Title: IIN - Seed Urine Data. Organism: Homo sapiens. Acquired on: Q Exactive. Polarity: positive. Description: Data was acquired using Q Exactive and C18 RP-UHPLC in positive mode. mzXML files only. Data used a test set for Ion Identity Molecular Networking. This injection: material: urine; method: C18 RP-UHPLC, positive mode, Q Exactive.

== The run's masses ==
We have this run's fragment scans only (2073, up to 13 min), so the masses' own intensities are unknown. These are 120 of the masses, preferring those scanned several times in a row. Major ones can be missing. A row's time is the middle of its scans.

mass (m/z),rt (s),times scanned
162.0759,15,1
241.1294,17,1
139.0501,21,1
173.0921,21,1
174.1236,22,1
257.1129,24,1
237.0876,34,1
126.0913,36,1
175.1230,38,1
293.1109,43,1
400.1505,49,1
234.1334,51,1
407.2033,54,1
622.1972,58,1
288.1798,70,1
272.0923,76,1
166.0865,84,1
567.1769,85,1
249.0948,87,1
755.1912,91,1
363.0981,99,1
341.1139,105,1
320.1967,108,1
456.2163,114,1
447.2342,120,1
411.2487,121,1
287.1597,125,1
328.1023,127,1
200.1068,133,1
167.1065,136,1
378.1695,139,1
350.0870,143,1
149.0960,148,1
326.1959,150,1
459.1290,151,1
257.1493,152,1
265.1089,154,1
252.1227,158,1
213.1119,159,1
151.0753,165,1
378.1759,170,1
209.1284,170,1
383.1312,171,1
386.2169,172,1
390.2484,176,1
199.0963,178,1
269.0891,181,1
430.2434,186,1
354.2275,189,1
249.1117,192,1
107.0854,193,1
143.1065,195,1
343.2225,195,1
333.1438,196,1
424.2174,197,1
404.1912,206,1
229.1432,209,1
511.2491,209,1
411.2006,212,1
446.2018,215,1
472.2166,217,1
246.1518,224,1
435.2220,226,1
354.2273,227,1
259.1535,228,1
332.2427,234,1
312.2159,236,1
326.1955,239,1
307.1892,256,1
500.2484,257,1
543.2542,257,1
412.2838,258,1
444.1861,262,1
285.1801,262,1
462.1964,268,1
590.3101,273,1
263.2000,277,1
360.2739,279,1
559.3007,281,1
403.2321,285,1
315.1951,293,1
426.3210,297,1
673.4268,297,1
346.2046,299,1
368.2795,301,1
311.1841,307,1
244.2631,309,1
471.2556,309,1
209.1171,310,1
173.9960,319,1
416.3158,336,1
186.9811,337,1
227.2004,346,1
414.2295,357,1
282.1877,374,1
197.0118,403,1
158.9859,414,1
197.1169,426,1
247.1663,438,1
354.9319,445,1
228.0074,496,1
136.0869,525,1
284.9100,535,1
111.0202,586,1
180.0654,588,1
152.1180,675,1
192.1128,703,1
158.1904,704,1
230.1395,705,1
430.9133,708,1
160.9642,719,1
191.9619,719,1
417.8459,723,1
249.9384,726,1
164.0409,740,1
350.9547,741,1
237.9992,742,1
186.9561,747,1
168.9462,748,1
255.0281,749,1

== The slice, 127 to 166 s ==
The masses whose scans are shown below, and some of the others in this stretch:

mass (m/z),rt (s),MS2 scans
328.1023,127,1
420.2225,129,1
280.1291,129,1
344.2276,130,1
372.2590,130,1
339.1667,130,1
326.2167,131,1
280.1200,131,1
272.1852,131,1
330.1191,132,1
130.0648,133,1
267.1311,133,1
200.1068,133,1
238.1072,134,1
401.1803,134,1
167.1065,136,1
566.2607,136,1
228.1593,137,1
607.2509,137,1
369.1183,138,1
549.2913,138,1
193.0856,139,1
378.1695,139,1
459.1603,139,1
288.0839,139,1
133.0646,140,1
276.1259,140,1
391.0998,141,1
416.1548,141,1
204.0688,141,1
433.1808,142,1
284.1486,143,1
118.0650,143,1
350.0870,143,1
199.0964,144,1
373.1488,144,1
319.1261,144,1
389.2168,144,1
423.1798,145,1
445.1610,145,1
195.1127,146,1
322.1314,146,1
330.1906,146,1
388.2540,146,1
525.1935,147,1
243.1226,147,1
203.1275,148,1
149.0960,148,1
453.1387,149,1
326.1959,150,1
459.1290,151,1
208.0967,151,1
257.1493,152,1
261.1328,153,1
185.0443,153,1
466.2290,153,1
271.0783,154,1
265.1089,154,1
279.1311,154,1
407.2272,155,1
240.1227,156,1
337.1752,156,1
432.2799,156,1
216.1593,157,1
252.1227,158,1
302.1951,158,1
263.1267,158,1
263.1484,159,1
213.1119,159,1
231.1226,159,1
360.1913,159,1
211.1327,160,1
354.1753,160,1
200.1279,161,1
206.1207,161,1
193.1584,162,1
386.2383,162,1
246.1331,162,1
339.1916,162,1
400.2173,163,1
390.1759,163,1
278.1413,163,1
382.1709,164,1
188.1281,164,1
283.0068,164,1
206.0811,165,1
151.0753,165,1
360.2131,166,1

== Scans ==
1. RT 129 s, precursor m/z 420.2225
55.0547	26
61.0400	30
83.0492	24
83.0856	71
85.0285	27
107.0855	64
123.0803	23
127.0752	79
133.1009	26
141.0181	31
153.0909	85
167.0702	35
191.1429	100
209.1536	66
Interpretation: Likely formula C19H30O9 ([M+NH4]+, ion C19H34NO9+). (p = 0.92).
Peak formulas, by exact mass:
m/z 55.0547 C4H7+
m/z 83.0492 C5H7O+
m/z 83.0856 C6H11+
m/z 85.0285 C4H5O2+
m/z 107.0855 C8H11+
m/z 123.0803 C8H11O+
m/z 127.0752 C7H11O2+
m/z 133.1009 C10H13+
m/z 141.0181 C6H5O4+
m/z 153.0909 C9H13O2+
m/z 167.0702 C9H11O3+
m/z 191.1429 C13H19O+
m/z 209.1536 C13H21O2+

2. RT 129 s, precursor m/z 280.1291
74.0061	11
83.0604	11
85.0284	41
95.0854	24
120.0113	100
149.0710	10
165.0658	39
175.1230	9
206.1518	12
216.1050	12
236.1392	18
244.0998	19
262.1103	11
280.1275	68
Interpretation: Best ion formula, uncertain: C13H18N3O4+. This spectrum alone may not be enough to confirm it.

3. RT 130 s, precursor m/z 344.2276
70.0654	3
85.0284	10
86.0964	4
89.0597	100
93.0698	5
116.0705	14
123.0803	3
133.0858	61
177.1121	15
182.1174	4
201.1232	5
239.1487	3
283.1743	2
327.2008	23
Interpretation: Best structure, with high confidence: heptaethylene glycol, OCCOCCOCCOCCOCCOCCOCCO (C14H30O8, [M+NH4]+). (p = 0.94).
Peak formulas, by exact mass:
m/z 85.0284 C4H5O2+
m/z 89.0597 C4H9O2+ (*CCOCCO)
m/z 93.0698 C7H9+
m/z 133.0858 C6H13O3+ (*CCOCCOCCO)
m/z 177.1121 C8H17O4+ (*CCOCCOCCOCCO)
m/z 182.1174 C10H16NO2+
m/z 327.2008 C14H31O8+ (NH3 lost)
Structure candidates for C14H30O8 [M+NH4]+, most likely first:
94% heptaethylene glycol, OCCOCCOCCOCCOCCOCCOCCO
6% something else

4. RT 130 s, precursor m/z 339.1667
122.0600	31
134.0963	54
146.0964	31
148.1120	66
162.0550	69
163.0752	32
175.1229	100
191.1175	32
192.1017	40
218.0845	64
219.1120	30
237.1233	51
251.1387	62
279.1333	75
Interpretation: Fragments with one fitting formula: 148.1120 C10H14N+, 146.0964 C10H12N+, 134.0963 C9H12N+, 122.0600 C7H8NO+. No formula scored well. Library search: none.

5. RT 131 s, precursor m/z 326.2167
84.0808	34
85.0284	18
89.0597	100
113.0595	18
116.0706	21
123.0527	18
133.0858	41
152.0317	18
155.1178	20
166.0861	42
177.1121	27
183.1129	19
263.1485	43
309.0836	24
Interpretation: Composition C14H32NO7+; not identified further. This ion alone may not settle the call. (p = 0.95).
Peak formulas, by exact mass:
m/z 84.0808 C5H10N+
m/z 85.0284 C4H5O2+
m/z 89.0597 C4H9O2+
m/z 113.0595 C6H9O2+
m/z 116.0706 C5H10NO2+
m/z 133.0858 C6H13O3+ (C8H19NO4 lost)
m/z 166.0861 C9H12NO2+
m/z 177.1121 C8H17O4+ (C6H15NO3 lost)
m/z 263.1485 C12H23O6+

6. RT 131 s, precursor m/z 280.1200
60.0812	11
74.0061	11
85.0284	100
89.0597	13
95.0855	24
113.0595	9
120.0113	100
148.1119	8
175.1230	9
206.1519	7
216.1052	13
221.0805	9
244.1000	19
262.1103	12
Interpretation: Likely formula C11H21NO5S ([M+H]+, ion C11H22NO5S+). (p = 0.88).
Peak formulas, by exact mass:
m/z 60.0812 C3H10N+
m/z 74.0061 C2H4NS+
m/z 85.0284 C4H5O2+ (C7H17NO3S lost)
m/z 89.0597 C4H9O2+ (C7H13NO3S lost)
m/z 95.0855 C7H11+ (C4H11NO5S lost)
m/z 113.0595 C6H9O2+ (C5H13NO3S lost)
m/z 120.0113 C3H6NO2S+ (C8H16O3 lost)
m/z 148.1119 C10H14N+
m/z 216.1052 C10H18NO2S+ (CH2O2 + H2O lost)
m/z 244.1000 C11H18NO3S+ (2 H2O lost)
m/z 262.1103 C11H20NO4S+ (H2O lost)
Structure candidates for C11H21NO5S [M+H]+, most likely first:
15% CCCCCC(O)C(SCC(N)C(=O)O)C(=O)O (in silico)
85% something else

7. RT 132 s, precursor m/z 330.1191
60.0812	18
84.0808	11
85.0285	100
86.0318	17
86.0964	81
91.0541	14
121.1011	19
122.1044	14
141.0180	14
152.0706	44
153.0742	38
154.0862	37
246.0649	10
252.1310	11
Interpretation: Best ion formula, uncertain: C14H20NO8+. (p = 0.50).
Peak formulas, by exact mass:
m/z 85.0285 C4H5O2+
m/z 91.0541 C7H7+
m/z 121.1011 C9H13+
m/z 141.0180 C6H5O4+ (C8H15NO4 lost)
m/z 152.0706 C8H10NO2+ (C6H10O6 lost)
m/z 154.0862 C8H12NO2+ (C6H8O6 lost)

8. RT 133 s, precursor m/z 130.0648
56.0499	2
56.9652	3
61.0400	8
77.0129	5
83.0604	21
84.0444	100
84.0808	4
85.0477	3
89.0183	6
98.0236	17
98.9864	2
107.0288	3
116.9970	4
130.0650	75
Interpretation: Composition C9H8N+; not identified further. May be an in-source fragment. Some main peaks are unassigned, so the spectrum may be mixed.

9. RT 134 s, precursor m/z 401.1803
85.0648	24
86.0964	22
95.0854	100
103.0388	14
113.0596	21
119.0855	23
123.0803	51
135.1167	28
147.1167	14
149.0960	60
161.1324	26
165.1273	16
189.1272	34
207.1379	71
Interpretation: Fragments with one fitting formula: 165.1273 C11H17O+, 161.1324 C12H17+, 149.0960 C10H13O+, 147.1167 C11H15+, 135.1167 C10H15+, 123.0803 C8H11O+, 119.0855 C9H11+, 113.0596 C6H9O2+, 103.0388 C4H7O3+, 95.0854 C7H11+, 86.0964 C5H12N+, 85.0648 C5H9O+. No formula scored well. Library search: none.

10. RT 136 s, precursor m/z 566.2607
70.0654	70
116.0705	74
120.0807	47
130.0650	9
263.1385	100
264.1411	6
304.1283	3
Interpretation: Best ion formula, uncertain: C29H36N5O7+. (p = 0.77).
Peak formulas, by exact mass:
m/z 70.0654 C4H8N+
m/z 116.0705 C5H10NO2+
m/z 120.0807 C8H10N+
m/z 130.0650 C9H8N+
m/z 263.1385 C14H19N2O3+

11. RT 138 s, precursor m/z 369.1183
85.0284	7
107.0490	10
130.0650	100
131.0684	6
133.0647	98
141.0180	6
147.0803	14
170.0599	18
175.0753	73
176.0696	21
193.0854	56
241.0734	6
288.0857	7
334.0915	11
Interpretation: Best ion formula, uncertain: C17H21O9+. This ion alone may not settle the call. (p = 0.83).
Peak formulas, by exact mass:
m/z 85.0284 C4H5O2+
m/z 107.0490 C7H7O+
m/z 133.0647 C9H9O+
m/z 141.0180 C6H5O4+
m/z 147.0803 C10H11O+
m/z 175.0753 C11H11O2+ (C6H10O7 lost)
m/z 193.0854 C11H13O3+ (C6H8O6 lost)

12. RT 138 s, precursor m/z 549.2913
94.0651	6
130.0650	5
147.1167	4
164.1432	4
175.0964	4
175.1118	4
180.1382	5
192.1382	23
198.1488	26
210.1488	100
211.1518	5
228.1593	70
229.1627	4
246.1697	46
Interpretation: Fragments with one fitting formula: 94.0651 C6H8N+. Ranked ion formulas (unconfirmed): C27H41N4O8+ 0.16. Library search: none.

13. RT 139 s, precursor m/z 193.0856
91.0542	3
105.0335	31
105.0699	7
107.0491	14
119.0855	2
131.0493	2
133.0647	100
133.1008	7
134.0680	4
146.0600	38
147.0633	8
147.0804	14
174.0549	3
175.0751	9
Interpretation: Likely formula C11H12O3 ([M+H]+, ion C11H13O3+). (p = 0.86).
Peak formulas, by exact mass:
m/z 105.0335 C7H5O+ (C4H8O2 lost)
m/z 105.0699 C8H9+ (C3H4O3 lost)
m/z 107.0491 C7H7O+ (C4H6O2 lost)
m/z 133.0647 C9H9O+ (C2H4O2 lost)
m/z 147.0804 C10H11O+ (CH2O2 lost)
m/z 175.0751 C11H11O2+ (H2O lost)

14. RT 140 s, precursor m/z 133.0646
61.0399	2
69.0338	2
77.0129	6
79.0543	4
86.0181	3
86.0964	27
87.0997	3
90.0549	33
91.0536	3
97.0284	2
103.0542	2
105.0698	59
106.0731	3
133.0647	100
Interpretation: Losses from the precursor: CO to 105.0698. Fragments with one fitting formula: 105.0698 C8H9+, 91.0536 C7H7+, 86.0964 C5H12N+, 79.0543 C6H7+. No formula scored well. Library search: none.

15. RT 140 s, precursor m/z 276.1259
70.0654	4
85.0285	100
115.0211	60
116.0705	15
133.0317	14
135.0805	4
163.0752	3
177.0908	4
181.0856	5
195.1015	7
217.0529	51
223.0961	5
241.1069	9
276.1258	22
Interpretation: Likely formula C12H18O4S ([M+NH4]+, ion C12H22NO4S+). A better scan would help confirm this. (p = 0.82).
Peak formulas, by exact mass:
m/z 85.0285 C4H5O2+ (C8H17NO2S lost)
m/z 115.0211 C5H7OS+ (C7H15NO3 lost)
m/z 133.0317 C5H9O2S+ (C7H13NO2 lost)
m/z 177.0908 C11H13O2+
m/z 181.0856 C10H13O3+
m/z 195.1015 C11H15O3+
m/z 217.0529 C9H13O4S+ (C3H9N lost)
m/z 276.1258 precursor

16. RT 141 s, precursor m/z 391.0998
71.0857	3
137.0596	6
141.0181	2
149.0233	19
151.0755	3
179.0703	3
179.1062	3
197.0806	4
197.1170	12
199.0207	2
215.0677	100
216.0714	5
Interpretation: Likely formula C17H20O9 ([M+Na]+, ion C17H20NaO9+). (p = 0.75).
Peak formulas, by exact mass:
m/z 137.0596 C8H9O2+
m/z 149.0233 C8H5O3+
m/z 197.0806 C10H13O4+ (C7H7NaO5 lost)
m/z 197.1170 C11H17O3+ (C6H3NaO6 lost)
m/z 215.0677 C11H12NaO3+ (C6H8O6 lost)

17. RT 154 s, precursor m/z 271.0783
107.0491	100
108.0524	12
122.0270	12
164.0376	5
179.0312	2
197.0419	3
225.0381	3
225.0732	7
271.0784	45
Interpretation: Likely formula C10H16O7 ([M+Na]+, ion C10H16NaO7+). This ion alone may not settle the call. (p = 0.93).
Peak formulas, by exact mass:
m/z 107.0491 C7H7O+
m/z 225.0732 C9H14NaO5+ (CH2O2 lost)
m/z 271.0784 precursor

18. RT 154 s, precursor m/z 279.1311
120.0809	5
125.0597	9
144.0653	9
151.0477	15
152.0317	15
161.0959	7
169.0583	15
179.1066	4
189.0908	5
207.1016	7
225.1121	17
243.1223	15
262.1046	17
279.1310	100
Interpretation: Likely formula C12H20N2O4 ([M+Na]+, ion C12H20N2NaO4+). (p = 0.96).
Peak formulas, by exact mass:
m/z 120.0809 C8H10N+ (C4H10NNaO4 lost)
m/z 125.0597 C7H9O2+ (C5H11N2NaO2 lost)
m/z 144.0653 C6H10NO3+ (C6H10NNaO lost)
m/z 151.0477 C5H8N2NaO2+ (C7H12O2 lost)
m/z 152.0317 C5H7NNaO3+ (C7H13NO lost)
m/z 161.0959 C11H13O+
m/z 169.0583 C5H10N2NaO3+ (C7H10O lost)
m/z 179.1066 C11H15O2+ (CH5N2NaO2 lost)
m/z 189.0908 C12H13O2+
m/z 207.1016 C12H15O3+
m/z 225.1121 C12H17O4+ (H3N2Na lost)
m/z 262.1046 C12H17NNaO4+ (NH3 lost)
m/z 279.1310 precursor

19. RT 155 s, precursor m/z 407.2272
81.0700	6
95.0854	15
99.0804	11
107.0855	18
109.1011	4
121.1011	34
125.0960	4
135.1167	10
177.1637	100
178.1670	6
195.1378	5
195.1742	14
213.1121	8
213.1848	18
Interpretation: Likely formula C19H34O9 ([M+H]+, ion C19H35O9+). (p = 0.96).
Peak formulas, by exact mass:
m/z 81.0700 C6H9+
m/z 95.0854 C7H11+
m/z 99.0804 C6H11O+
m/z 107.0855 C8H11+
m/z 109.1011 C8H13+
m/z 121.1011 C9H13+
m/z 125.0960 C8H13O+
m/z 135.1167 C10H15+
m/z 177.1637 C13H21+
m/z 195.1378 C12H19O2+
m/z 195.1742 C13H23O+
m/z 213.1121 C11H17O4+ (C8H18O5 lost)
m/z 213.1848 C13H25O2+ (C6H10O7 lost)

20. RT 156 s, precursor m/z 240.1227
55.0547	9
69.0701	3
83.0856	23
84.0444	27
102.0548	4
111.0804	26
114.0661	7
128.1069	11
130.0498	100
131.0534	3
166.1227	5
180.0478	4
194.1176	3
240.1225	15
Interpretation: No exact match. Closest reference: a known compound, CCCCC=CC(=O)NC(CCC(N)=O)C(=O)O ([M+H]+ 257.1496), shifted by -17.0265 (-H3N). That gives C12H18NO4+. Probably ammonia lost, in the source or from an ammonium adduct; the site is not known. The scaffold is a hypothesis.
Peak formulas, by exact mass:
m/z 55.0547 C4H7+ (C8H11NO4 lost)
m/z 69.0701 C5H9+ (C7H9NO4 lost)
m/z 83.0856 C6H11+ (C6H7NO4 lost)
m/z 84.0444 C4H6NO+ (C8H12O3 lost)
m/z 102.0548 C4H8NO2+ (C8H10O2 lost)
m/z 111.0804 C7H11O+ (C5H7NO3 lost)
m/z 128.1069 C7H14NO+ (C5H4O3 lost)
m/z 130.0498 C5H8NO3+ (C7H10O lost)
m/z 166.1227 C10H16NO+ (C2H2O3 lost)
m/z 194.1176 C11H16NO2+ (CH2O2 lost)
m/z 240.1225 precursor

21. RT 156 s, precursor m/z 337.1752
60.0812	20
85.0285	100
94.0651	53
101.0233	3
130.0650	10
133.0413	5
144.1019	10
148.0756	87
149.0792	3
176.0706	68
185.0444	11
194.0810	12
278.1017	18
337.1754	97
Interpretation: Likely formula C17H24N2O5 ([M+H]+, ion C17H25N2O5+). (p = 0.90).
Peak formulas, by exact mass:
m/z 60.0812 C3H10N+
m/z 85.0285 C4H5O2+
m/z 94.0651 C6H8N+
m/z 130.0650 C9H8N+
m/z 144.1019 C7H14NO2+ (C10H11NO3 lost)
m/z 148.0756 C9H10NO+ (C8H15NO4 lost)
m/z 176.0706 C10H10NO2+ (C7H15NO3 lost)
m/z 185.0444 C8H9O5+ (C9H16N2 lost)
m/z 194.0810 C10H12NO3+ (C7H13NO2 lost)
m/z 278.1017 C14H16NO5+ (C3H9N lost)
m/z 337.1754 precursor
Structure candidates for C17H24N2O5 [M+H]+, most likely first:
22% C[N+](C)(C)CC(CC(=O)[O-])OC(=O)CCC(=O)Nc1ccccc1 (in silico)
78% something else

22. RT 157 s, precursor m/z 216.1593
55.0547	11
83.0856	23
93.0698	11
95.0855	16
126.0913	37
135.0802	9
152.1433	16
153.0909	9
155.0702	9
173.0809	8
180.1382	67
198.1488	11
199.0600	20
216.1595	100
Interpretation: Likely formula C11H21NO3 ([M+H]+, ion C11H22NO3+). (p = 0.80).
Peak formulas, by exact mass:
m/z 55.0547 C4H7+ (C7H15NO3 lost)
m/z 83.0856 C6H11+ (C5H11NO3 lost)
m/z 93.0698 C7H9+
m/z 95.0855 C7H11+ (C4H11NO3 lost)
m/z 126.0913 C7H12NO+ (C4H10O2 lost)
m/z 135.0802 C9H11O+
m/z 152.1433 C10H18N+ (CH2O2 + H2O lost)
m/z 153.0909 C9H13O2+
m/z 180.1382 C11H18NO+ (2 H2O lost)
m/z 198.1488 C11H20NO2+ (H2O lost)
m/z 216.1595 precursor

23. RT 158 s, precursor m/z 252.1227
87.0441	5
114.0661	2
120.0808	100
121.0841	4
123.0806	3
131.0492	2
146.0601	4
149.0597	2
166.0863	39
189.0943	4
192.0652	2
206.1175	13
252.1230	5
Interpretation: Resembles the [M+H]+ spectrum of 3-hydroxypentanoyl phenylalanine (CCC(O)CC(=O)NC(Cc1ccccc1)C(=O)O, m/z 266.1387); the precursor differs by -CH2. Formula C13H17NO4, [M+H]+. Suggests one CH2 fewer (demethylated form or lower homolog). The scaffold is a hypothesis.
Peak formulas, by exact mass:
m/z 87.0441 C4H7O2+ (C9H11NO2 lost)
m/z 120.0808 C8H10N+ (C5H8O4 lost)
m/z 131.0492 C9H7O+ (C4H11NO3 lost)
m/z 146.0601 C9H8NO+ (C4H10O3 lost)
m/z 149.0597 C9H9O2+ (C4H9NO2 lost)
m/z 166.0863 C9H12NO2+ (C4H6O2 lost)
m/z 192.0652 C10H10NO3+ (C3H8O lost)
m/z 206.1175 C12H16NO2+ (CH2O2 lost)
m/z 252.1230 precursor

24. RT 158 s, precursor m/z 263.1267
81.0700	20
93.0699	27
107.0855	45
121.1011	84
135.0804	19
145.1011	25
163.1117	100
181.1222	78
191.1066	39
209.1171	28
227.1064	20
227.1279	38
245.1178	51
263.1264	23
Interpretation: Best ion formula, uncertain: C15H19O4+. (p = 0.83).
Peak formulas, by exact mass:
m/z 81.0700 C6H9+ (C9H10O4 lost)
m/z 93.0699 C7H9+ (C8H10O4 lost)
m/z 107.0855 C8H11+ (C7H8O4 lost)
m/z 121.1011 C9H13+ (C6H6O4 lost)
m/z 135.0804 C9H11O+ (C6H8O3 lost)
m/z 145.1011 C11H13+ (C4H6O4 lost)
m/z 163.1117 C11H15O+ (C4H4O3 lost)
m/z 181.1222 C11H17O2+ (C4H2O2 lost)
m/z 191.1066 C12H15O2+ (C3H4O2 lost)
m/z 209.1171 C12H17O3+ (C3H2O lost)
m/z 227.1064 C15H15O2+ (2 H2O lost)
m/z 245.1178 C15H17O3+ (H2O lost)
m/z 263.1264 precursor

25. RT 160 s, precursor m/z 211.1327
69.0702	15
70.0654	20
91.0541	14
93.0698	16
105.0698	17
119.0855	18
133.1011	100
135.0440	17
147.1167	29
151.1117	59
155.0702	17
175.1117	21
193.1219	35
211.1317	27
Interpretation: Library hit: Jasmonic acid; C12H18O3; [M+H]+; CCC=CCC1C(=O)CCC1CC(=O)O.
Peak formulas, by exact mass:
m/z 69.0702 C5H9+ (*CC=CCC)
m/z 91.0541 C7H7+ (C5H12O3 lost)
m/z 93.0698 C7H9+ (C5H10O3 lost)
m/z 105.0698 C8H9+ (C4H10O3 lost)
m/z 119.0855 C9H11+ (C3H8O3 lost)
m/z 133.1011 C10H13+ (C2H6O3 lost)
m/z 147.1167 C11H15+ (CH2O2 + H2O lost)
m/z 151.1117 C10H15O+ (*C1CCC(=O)C1CC=CCC)
m/z 155.0702 C8H11O3+ (*CC1C(=O)CCC1CC(=O)O)
m/z 175.1117 C12H15O+ (2 H2O lost)
m/z 193.1219 C12H17O2+ (H2O lost)
m/z 211.1317 precursor

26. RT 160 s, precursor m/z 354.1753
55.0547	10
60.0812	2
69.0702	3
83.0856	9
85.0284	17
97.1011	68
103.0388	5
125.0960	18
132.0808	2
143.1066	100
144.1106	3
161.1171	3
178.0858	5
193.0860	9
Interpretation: Likely formula C14H24O9 ([M+NH4]+, ion C14H28NO9+). (p = 0.99).
Peak formulas, by exact mass:
m/z 55.0547 C4H7+
m/z 83.0856 C6H11+
m/z 85.0284 C4H5O2+
m/z 97.1011 C7H13+
m/z 103.0388 C4H7O3+
m/z 125.0960 C8H13O+
m/z 143.1066 C8H15O2+
m/z 178.0858 C10H12NO2+
m/z 193.0860 C11H13O3+

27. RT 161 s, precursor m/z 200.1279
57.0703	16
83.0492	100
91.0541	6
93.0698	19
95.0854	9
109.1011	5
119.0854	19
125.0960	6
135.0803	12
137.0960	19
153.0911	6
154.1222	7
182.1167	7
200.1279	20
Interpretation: Composition C10H18NO3+; not identified further. (p = 1.00).
Peak formulas, by exact mass:
m/z 57.0703 C4H9+ (C6H9NO3 lost)
m/z 83.0492 C5H7O+ (C5H11NO2 lost)
m/z 91.0541 C7H7+
m/z 93.0698 C7H9+ (C3H9NO3 lost)
m/z 95.0854 C7H11+ (C3H7NO3 lost)
m/z 109.1011 C8H13+ (C2H5NO3 lost)
m/z 119.0854 C9H11+
m/z 125.0960 C8H13O+ (C2H5NO2 lost)
m/z 135.0803 C9H11O+
m/z 137.0960 C9H13O+ (CH5NO2 lost)
m/z 153.0911 C9H13O2+ (CH5NO lost)
m/z 154.1222 C9H16NO+ (CH2O2 lost)
m/z 182.1167 C10H16NO2+ (H2O lost)
m/z 200.1279 precursor

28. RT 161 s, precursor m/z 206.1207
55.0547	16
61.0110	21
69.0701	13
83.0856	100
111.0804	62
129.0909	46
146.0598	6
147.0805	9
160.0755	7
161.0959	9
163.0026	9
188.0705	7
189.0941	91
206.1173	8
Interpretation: Best ion formula, uncertain: C9H20NO2S+. (p = 0.63).
Peak formulas, by exact mass:
m/z 55.0547 C4H7+ (C5H13NO2S lost)
m/z 61.0110 C2H5S+ (C7H15NO2 lost)
m/z 69.0701 C5H9+ (C4H11NO2S lost)
m/z 83.0856 C6H11+ (C3H9NO2S lost)
m/z 111.0804 C7H11O+
m/z 129.0909 C7H13O2+ (C2H7NS lost)
m/z 189.0941 C9H17O2S+ (NH3 lost)

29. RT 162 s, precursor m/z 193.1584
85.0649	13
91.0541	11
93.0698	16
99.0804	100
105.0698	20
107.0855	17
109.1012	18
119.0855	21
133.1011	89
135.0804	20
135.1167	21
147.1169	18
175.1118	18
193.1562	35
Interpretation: Composition C13H21O+; not identified further. (p = 1.00).
Peak formulas, by exact mass:
m/z 85.0649 C5H9O+ (C8H12 lost)
m/z 91.0541 C7H7+ (C6H14O lost)
m/z 93.0698 C7H9+ (C6H12O lost)
m/z 99.0804 C6H11O+ (C7H10 lost)
m/z 105.0698 C8H9+ (C5H12O lost)
m/z 107.0855 C8H11+ (C5H10O lost)
m/z 109.1012 C8H13+ (C5H8O lost)
m/z 119.0855 C9H11+ (C4H10O lost)
m/z 133.1011 C10H13+ (C3H8O lost)
m/z 135.0804 C9H11O+ (C4H10 lost)
m/z 135.1167 C10H15+ (C3H6O lost)
m/z 147.1169 C11H15+ (C2H6O lost)

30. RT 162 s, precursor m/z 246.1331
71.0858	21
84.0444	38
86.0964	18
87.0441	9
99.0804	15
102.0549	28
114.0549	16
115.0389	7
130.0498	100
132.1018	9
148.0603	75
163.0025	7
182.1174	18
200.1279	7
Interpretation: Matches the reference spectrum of Glu-C6:0. Formula C11H19NO5, ion [M+H]+, structure CCCCCC(=O)NC(CCC(=O)O)C(=O)O.
Peak formulas, by exact mass:
m/z 71.0858 C5H11+ (*CCCCC)
m/z 84.0444 C4H6NO+ (C7H14O4 lost)
m/z 86.0964 C5H12N+ (C6H8O5 lost)
m/z 87.0441 C4H7O2+ (C7H13NO3 lost)
m/z 99.0804 C6H11O+ (*C(=O)CCCCC)
m/z 102.0549 C4H8NO2+ (C7H12O3 lost)
m/z 114.0549 C5H8NO2+ (C6H12O3 lost)
m/z 115.0389 C5H7O3+ (C6H13NO2 lost)
m/z 130.0498 C5H8NO3+ (C6H12O2 lost)
m/z 132.1018 C6H14NO2+ (C5H6O3 lost)
m/z 148.0603 C5H10NO4+ (*NC(CCC(=O)O)C(=O)O)
m/z 182.1174 C10H16NO2+ (CH2O2 + H2O lost)
m/z 200.1279 C10H18NO3+ (CH2O2 lost)

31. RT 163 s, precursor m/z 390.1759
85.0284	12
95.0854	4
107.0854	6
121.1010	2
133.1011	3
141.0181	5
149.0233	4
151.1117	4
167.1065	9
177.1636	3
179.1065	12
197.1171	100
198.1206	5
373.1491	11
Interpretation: Likely formula C17H24O9 ([M+NH4]+, ion C17H28NO9+). (p = 0.76).
Peak formulas, by exact mass:
m/z 85.0284 C4H5O2+
m/z 107.0854 C8H11+
m/z 141.0181 C6H5O4+
m/z 149.0233 C8H5O3+
m/z 167.1065 C10H15O2+
m/z 179.1065 C11H15O2+
m/z 197.1171 C11H17O3+ (C6H11NO6 lost)
m/z 373.1491 C17H25O9+ (NH3 lost)

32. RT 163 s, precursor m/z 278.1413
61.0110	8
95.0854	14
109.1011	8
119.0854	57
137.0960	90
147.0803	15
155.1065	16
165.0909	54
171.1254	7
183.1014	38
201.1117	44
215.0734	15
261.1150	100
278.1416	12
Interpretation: Composition C12H24NO4S+; not identified further. (p = 0.99).
Peak formulas, by exact mass:
m/z 61.0110 C2H5S+
m/z 95.0854 C7H11+ (C5H13NO4S lost)
m/z 109.1011 C8H13+ (C4H11NO4S lost)
m/z 119.0854 C9H11+
m/z 137.0960 C9H13O+
m/z 147.0803 C10H11O+
m/z 155.1065 C9H15O2+ (C3H9NO2S lost)
m/z 165.0909 C10H13O2+
m/z 183.1014 C10H15O3+
m/z 201.1117 C10H17O4+ (C2H7NS lost)
m/z 215.0734 C10H15O3S+
m/z 261.1150 C12H21O4S+ (NH3 lost)
m/z 278.1416 precursor

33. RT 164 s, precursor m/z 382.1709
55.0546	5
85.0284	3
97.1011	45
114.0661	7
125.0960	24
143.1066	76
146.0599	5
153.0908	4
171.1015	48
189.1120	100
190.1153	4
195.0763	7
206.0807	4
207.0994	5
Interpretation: Likely formula C15H24O10 ([M+NH4]+, ion C15H28NO10+). (p = 0.97).
Peak formulas, by exact mass:
m/z 55.0546 C4H7+
m/z 97.1011 C7H13+
m/z 125.0960 C8H13O+
m/z 143.1066 C8H15O2+
m/z 171.1015 C9H15O3+
m/z 189.1120 C9H17O4+ (C6H11NO6 lost)

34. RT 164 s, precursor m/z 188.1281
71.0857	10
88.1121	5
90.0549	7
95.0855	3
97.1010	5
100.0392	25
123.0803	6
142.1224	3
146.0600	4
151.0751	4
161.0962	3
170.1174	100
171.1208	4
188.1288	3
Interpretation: Likely formula C9H17NO3 ([M+H]+, ion C9H18NO3+). (p = 0.98).
Peak formulas, by exact mass:
m/z 71.0857 C5H11+ (C4H7NO3 lost)
m/z 88.1121 C5H14N+ (C4H4O3 lost)
m/z 90.0549 C3H8NO2+ (C6H10O lost)
m/z 97.1010 C7H13+ (C2H5NO3 lost)
m/z 100.0392 C4H6NO2+ (C5H12O lost)
m/z 123.0803 C8H11O+
m/z 170.1174 C9H16NO2+ (H2O lost)
m/z 188.1288 precursor

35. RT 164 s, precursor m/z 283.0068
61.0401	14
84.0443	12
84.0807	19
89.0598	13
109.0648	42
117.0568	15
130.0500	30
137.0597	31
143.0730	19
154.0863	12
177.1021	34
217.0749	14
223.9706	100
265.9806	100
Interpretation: Likely formula C11H11BrN2O2 ([M+H]+, ion C11H12BrN2O2+). (p = 0.93).
Peak formulas, by exact mass:
m/z 84.0443 C4H6NO+ (C7H6BrNO lost)
m/z 84.0807 C5H10N+ (C6H2BrNO2 lost)
m/z 109.0648 C7H9O+ (C4H3BrN2O lost)
m/z 117.0568 C8H7N+•
m/z 137.0597 C8H9O2+ (C3H3BrN2 lost)
m/z 143.0730 C10H9N+•
m/z 223.9706 C9H7BrNO+ (C2H5NO lost)
m/z 265.9806 C11H9BrNO2+ (NH3 lost)
Structure candidates for C11H11BrN2O2 [M+H]+, most likely first:
26% 5-Bromo-tryptophan, NC(Cc1c[nH]c2ccc(Br)cc12)C(=O)O
5% 2-amino-3-(6-bromo-1H-indol-3-yl)propanoic acid, NC(Cc1c[nH]c2cc(Br)ccc12)C(=O)O
69% something else

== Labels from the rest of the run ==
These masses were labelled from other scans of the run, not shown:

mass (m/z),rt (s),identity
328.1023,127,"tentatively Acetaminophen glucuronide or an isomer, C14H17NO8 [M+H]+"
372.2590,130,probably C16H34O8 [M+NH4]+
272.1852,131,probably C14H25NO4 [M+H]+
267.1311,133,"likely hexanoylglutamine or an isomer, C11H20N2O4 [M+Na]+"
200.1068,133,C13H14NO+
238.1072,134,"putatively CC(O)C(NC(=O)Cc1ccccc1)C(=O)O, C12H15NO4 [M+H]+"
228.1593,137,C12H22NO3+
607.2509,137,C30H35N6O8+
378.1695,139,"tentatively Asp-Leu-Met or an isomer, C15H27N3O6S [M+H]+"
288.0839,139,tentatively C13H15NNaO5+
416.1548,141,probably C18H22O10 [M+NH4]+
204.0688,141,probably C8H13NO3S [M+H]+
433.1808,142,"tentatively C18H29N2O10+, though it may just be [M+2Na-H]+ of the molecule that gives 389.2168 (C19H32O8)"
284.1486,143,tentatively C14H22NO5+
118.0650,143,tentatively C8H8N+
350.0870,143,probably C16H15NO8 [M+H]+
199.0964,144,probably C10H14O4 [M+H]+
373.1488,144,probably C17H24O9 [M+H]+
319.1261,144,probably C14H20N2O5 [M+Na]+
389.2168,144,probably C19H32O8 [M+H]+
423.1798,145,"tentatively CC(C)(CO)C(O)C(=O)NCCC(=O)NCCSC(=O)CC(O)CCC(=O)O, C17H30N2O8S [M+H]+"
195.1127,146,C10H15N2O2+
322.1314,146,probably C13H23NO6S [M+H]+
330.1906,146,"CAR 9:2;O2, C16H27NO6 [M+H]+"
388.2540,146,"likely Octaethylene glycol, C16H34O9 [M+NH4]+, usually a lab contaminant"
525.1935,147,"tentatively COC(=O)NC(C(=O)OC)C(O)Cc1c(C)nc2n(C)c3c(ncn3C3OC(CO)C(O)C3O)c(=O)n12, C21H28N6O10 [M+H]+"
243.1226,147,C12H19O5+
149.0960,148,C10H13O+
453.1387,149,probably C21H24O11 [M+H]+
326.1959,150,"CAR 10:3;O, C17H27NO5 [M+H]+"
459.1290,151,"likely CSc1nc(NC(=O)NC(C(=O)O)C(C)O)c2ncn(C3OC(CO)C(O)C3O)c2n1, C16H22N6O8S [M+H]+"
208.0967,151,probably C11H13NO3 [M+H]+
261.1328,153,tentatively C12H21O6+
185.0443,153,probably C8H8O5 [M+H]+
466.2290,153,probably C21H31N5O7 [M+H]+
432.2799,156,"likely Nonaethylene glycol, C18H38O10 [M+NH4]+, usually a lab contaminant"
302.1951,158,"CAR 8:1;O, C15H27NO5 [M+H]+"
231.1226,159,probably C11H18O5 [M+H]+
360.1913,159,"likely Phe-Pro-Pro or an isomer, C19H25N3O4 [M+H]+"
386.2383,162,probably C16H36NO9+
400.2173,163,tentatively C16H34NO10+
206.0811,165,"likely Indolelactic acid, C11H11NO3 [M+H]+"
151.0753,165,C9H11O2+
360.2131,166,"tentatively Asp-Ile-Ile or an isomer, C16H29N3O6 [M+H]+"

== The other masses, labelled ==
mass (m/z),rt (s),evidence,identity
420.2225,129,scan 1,probably C19H30O9 [M+NH4]+
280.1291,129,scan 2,tentatively C13H18N3O4+
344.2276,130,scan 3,"heptaethylene glycol, C14H30O8 [M+NH4]+, usually a lab contaminant"
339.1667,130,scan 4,no label
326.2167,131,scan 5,probably C14H32NO7+
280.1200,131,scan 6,probably C11H21NO5S [M+H]+
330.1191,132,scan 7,tentatively C14H20NO8+
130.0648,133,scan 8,probably C9H8N+ (the spectrum may be mixed)
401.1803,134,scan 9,no label
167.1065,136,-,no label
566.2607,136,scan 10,tentatively C29H36N5O7+
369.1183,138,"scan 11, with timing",probably [M+H]+ of the molecule that gives 391.0998 (C17H20O9)
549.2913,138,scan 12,no label
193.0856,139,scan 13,probably C11H12O3 [M+H]+
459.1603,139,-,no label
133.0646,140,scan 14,no label
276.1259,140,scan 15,probably C12H18O4S [M+NH4]+
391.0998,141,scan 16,probably C17H20O9 [M+Na]+
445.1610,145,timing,probably [M+Na]+ of the molecule that gives 423.1798 (C17H30N2O8S)
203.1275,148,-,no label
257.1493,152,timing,probably [M+H]+ of the molecule that gives 279.1311 (C12H20N2O4)
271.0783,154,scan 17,probably C10H16O7 [M+Na]+
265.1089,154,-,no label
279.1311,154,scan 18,probably C12H20N2O4 [M+Na]+
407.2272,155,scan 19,probably C19H34O9 [M+H]+
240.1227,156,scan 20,C12H18NO4+
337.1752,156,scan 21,probably C17H24N2O5 [M+H]+
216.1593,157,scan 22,probably C11H21NO3 [M+H]+
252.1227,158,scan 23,probably C13H17NO4 [M+H]+
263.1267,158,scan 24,tentatively C15H19O4+
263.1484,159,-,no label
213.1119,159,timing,probably [M+H-H2O]+ of the molecule that gives 231.1226 (C11H18O5)
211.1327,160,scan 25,"putatively Jasmonic acid, C12H18O3 [M+H]+"
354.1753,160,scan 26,probably C14H24O9 [M+NH4]+
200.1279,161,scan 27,C10H18NO3+
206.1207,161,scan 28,tentatively C9H20NO2S+
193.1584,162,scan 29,C13H21O+
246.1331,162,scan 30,"putatively Glu-C6:0, C11H19NO5 [M+H]+"
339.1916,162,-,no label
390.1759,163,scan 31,probably C17H24O9 [M+NH4]+
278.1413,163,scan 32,C12H24NO4S+
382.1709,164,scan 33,probably C15H24O10 [M+NH4]+
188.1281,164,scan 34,probably C9H17NO3 [M+H]+
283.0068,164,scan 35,probably C11H11BrN2O2 [M+H]+

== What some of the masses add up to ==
- At 141 s, 2 masses probably come from one molecule, C17H20O9: 391.0998 [M+Na]+ and 369.1183 [M+H]+.
- At 145 s, 2 masses probably come from one molecule, tentatively CC(C)(CO)C(O)C(=O)NCCC(=O)NCCSC(=O)CC(O)CCC(=O)O (C17H30N2O8S): 423.1798 [M+H]+ and 445.1610 [M+Na]+.
- At 154 s, 2 masses probably come from one molecule, C12H20N2O4: 279.1311 [M+Na]+ and 257.1493 [M+H]+.
- At 159 s, 2 masses probably come from one molecule, C11H18O5: 231.1226 [M+H]+ and 213.1119 [M+H-H2O]+.